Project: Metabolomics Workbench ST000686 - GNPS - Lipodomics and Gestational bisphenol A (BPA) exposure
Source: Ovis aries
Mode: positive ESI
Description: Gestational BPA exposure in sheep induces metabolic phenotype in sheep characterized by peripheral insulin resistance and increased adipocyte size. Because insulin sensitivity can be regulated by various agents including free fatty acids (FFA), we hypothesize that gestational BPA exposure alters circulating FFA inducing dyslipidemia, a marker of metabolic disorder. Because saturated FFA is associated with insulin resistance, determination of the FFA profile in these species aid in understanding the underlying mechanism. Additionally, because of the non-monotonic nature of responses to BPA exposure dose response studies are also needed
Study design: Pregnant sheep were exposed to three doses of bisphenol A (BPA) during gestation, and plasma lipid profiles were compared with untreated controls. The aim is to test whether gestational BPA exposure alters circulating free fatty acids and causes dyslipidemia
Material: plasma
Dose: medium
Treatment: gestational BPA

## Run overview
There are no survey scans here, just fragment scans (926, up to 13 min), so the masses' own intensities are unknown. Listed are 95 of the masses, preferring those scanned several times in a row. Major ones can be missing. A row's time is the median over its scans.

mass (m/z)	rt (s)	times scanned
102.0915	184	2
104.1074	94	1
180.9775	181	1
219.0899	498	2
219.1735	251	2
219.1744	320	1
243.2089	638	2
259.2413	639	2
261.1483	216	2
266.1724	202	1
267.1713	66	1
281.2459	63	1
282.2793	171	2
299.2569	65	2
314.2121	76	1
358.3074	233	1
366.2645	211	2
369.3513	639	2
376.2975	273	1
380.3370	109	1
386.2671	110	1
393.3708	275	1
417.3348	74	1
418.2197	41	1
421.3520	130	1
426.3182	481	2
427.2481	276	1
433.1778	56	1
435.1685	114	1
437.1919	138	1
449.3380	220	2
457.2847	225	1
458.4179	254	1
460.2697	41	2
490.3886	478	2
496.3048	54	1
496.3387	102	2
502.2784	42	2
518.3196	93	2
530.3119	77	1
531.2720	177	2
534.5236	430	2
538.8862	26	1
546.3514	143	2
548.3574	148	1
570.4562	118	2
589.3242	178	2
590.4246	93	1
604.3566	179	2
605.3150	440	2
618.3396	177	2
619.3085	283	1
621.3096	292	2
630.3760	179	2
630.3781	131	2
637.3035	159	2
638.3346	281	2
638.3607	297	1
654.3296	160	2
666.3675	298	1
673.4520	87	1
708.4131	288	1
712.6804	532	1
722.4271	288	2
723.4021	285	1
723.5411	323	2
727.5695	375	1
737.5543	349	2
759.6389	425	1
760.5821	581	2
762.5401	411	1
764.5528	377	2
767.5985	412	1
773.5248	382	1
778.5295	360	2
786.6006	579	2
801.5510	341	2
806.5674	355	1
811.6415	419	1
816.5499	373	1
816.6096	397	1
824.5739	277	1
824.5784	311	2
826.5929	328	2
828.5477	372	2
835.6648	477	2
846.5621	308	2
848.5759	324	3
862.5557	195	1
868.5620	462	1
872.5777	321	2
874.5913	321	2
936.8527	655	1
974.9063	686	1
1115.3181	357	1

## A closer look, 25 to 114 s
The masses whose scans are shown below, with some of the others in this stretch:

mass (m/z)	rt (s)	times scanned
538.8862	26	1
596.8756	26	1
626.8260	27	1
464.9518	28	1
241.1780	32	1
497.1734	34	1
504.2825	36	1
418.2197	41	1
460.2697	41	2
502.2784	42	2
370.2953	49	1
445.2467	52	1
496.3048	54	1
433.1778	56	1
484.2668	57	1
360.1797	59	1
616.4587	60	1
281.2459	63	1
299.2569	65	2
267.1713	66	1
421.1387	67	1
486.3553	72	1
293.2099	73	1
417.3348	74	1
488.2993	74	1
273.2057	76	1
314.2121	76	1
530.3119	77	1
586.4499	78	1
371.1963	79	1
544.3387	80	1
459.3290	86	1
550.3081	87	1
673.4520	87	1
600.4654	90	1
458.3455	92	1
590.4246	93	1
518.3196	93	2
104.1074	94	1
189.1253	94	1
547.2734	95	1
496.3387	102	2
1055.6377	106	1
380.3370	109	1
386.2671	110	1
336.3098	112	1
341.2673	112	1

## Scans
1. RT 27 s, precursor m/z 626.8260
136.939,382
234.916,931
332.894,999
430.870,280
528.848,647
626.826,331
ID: Reads as inorganic or metal-containing ion.

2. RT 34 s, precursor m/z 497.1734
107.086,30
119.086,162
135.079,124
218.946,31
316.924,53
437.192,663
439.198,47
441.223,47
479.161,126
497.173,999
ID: Neutral losses: H2O to 479.161. Formula candidates: C26H29N2O6S+ 0.50. Under C26H29N2O6S+: assigned ions: 479.161 C26H27N2O5S+, 437.192 C26H29O6+, 135.079 C9H11O+, 119.086 C9H11+, 107.086 C8H11+. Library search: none.

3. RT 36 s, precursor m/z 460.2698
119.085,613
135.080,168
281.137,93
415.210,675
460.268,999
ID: Tentative composition C26H38NO6+.
Peak assignments: 460.268: C26H38NO6+ precursor; 415.210: C24H31O6+; 281.137: C15H21O5+; 135.080: C9H11O+; 119.085: C9H11+

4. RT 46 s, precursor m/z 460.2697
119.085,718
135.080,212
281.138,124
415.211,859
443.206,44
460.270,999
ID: Tentative composition C26H38NO6+.
Peak assignments: 460.270: C26H38NO6+ precursor; 415.211: C24H31O6+; 281.138: C15H21O5+; 135.080: C9H11O+; 119.085: C9H11+

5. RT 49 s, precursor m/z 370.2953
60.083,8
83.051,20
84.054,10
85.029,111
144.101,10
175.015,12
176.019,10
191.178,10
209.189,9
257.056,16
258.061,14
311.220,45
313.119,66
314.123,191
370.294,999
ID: Fragments are those of a acylcarnitine. Mass fits CAR 14:1, C21H39NO4, as [M+H]+. Double-bond position and branching are not determined.
Peak assignments: 370.294: C21H40NO4+ precursor; 311.220: C18H31O4+; 209.189: C14H25O+; 191.178: C14H23+; 144.101: C7H14NO2+

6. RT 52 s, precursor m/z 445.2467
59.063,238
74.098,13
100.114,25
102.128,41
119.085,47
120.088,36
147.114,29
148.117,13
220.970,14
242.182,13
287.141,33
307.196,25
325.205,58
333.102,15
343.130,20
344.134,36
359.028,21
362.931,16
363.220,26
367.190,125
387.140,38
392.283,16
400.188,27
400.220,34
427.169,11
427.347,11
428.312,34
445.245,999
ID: Neutral losses: C2H7N to 400.188. Low-mass fragments fit 119.085 C9H11+. No confident formula. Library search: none.

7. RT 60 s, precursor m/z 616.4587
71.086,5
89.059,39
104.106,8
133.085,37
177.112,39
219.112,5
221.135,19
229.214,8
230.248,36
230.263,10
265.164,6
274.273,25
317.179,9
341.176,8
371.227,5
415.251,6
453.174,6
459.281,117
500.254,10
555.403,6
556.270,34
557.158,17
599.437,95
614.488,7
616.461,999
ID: The ion is C30H66NO11+. Class: Organooxygen compounds.
Peak assignments: 616.461: C30H66NO11+ precursor; 599.437: C30H63O11+; 459.281: C20H43O11+; 415.251: C18H39O10+; 371.227: C16H35O9+; 274.273: C16H36NO2+; 265.164: C12H25O6+; 230.248: C14H32NO+; 229.214: C14H29O2+; 177.112: C8H17O4+; 133.085: C6H13O3+; 89.059: C4H9O2+

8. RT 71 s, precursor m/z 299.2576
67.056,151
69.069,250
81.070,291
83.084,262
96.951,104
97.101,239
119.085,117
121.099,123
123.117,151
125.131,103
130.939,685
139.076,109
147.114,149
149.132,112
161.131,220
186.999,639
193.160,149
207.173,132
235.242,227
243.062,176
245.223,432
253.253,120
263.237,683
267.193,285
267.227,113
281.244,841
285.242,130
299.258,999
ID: The ion is C18H35O3+. Possibly formed in the source.

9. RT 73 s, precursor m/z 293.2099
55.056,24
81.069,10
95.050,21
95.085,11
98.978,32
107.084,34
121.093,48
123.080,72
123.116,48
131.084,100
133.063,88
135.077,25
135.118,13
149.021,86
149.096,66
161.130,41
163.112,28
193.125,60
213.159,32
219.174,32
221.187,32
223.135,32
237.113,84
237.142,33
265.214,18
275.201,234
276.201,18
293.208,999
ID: Likely formula C18H28O3 ([M+H]+, ion C18H29O3+).

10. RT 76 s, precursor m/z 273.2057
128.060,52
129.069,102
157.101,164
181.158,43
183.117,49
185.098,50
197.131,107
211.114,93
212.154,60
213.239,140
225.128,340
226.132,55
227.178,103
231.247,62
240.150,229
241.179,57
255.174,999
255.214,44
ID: No confident formula. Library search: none.

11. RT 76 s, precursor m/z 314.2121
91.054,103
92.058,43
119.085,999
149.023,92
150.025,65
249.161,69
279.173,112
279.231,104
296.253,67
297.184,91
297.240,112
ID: Neutral losses: H2O + NH3 to 279.173. Low-mass fragments fit 119.085 C9H11+, 91.054 C7H7+. Formula candidates: C20H28NO2+ 0.47. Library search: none.

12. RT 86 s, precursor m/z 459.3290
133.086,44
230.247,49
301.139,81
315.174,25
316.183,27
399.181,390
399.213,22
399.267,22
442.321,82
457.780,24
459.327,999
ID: Tentative composition C23H48NaO7+. This ion alone may not settle the call.

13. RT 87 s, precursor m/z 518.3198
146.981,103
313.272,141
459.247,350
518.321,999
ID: A weak lead: LPC 16:0, C24H50NO7P, [M+Na]+.
Peak assignments: 518.321: C24H50NNaO7P+ precursor; 459.247: C21H41NaO7P+; 313.272: C19H37O3+; 146.981: C2H5NaO4P+

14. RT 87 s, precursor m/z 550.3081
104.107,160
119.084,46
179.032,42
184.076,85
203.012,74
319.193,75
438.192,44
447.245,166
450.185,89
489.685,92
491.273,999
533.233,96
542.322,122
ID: Low-mass fragments fit 104.107 C5H14NO+. Formula candidates: C32H44N3O3S+ 0.10. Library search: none.

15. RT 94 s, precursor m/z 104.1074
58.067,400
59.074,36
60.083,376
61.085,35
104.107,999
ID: The ion is C5H14NO+. This scan alone may not settle the call.

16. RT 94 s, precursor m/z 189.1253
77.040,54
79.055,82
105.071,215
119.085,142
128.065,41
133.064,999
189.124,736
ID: Low-mass fragments fit 119.085 C9H11+, 79.055 C6H7+. No confident formula. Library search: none.

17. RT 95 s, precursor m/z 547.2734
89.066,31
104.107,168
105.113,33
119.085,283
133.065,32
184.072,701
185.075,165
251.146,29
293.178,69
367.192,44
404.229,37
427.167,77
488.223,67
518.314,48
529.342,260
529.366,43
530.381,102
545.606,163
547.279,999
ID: Low-mass fragments fit 119.085 C9H11+, 104.107 C5H14NO+. No confident formula. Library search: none.

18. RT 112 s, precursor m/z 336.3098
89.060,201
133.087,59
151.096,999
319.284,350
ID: [M+NH4]+ of C18H38O4; a weak lead is Triethylene Glycol Monododecyl Ether, CCCCCCCCCCCCOCCOCCOCCO or something close to it. Class: Organooxygen compounds.
Peak assignments: 319.284: C18H39O4+; 151.096: C6H15O4+

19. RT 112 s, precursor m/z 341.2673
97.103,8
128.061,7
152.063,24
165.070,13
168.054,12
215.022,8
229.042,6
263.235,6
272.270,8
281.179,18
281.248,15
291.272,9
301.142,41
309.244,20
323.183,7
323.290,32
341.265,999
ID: Comes out with scan 18, and together they fit one molecule, C18H38O4, as [M+NH4]+ there and [M+Na]+ here. So this ion is probably C18H38NaO4+.

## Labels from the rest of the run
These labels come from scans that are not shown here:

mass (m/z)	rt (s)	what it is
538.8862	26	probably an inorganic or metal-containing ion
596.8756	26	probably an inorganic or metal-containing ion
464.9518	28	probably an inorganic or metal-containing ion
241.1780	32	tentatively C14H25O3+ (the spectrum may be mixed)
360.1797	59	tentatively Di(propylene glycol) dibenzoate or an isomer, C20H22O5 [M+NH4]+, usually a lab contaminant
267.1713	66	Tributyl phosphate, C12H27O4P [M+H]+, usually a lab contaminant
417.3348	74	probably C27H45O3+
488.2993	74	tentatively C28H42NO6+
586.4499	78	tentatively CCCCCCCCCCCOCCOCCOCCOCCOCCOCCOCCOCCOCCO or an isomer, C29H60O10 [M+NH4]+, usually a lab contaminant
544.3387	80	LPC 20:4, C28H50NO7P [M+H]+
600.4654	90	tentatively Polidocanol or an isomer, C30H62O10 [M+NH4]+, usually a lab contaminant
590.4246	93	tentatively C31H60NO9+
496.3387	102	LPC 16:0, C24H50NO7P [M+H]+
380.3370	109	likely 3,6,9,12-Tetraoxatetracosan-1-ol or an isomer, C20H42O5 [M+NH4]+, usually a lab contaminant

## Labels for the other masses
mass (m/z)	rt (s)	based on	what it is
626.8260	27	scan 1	probably an inorganic or metal-containing ion
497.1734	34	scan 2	no label
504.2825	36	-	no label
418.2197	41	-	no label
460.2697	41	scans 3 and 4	tentatively C26H38NO6+
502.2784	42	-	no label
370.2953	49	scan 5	CAR 14:1, C21H39NO4 [M+H]+
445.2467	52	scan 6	no label
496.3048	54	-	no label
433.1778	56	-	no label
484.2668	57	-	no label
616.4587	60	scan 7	C30H66NO11+
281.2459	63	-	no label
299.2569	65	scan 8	probably C18H35O3+
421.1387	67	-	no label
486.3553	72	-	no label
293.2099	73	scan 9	probably C18H28O3 [M+H]+
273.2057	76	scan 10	no label
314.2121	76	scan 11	no label
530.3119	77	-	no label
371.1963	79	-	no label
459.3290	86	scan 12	tentatively C23H48NaO7+
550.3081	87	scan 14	no label
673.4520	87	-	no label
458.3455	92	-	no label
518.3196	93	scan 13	tentatively LPC 16:0, C24H50NO7P [M+Na]+
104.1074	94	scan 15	probably C5H14NO+
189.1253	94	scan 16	no label
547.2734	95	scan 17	no label
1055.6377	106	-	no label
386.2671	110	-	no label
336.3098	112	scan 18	tentatively Triethylene Glycol Monododecyl Ether or an isomer, C18H38O4 [M+NH4]+, usually a lab contaminant
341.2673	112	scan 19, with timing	probably [M+Na]+ of the molecule that gives 336.3098 (tentatively Triethylene Glycol Monododecyl Ether or an isomer), usually a lab contaminant

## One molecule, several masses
- At 112 s, 2 masses probably come from one molecule, tentatively Triethylene Glycol Monododecyl Ether or an isomer (C18H38O4), usually a lab contaminant: 336.3098 [M+NH4]+ and 341.2673 [M+Na]+.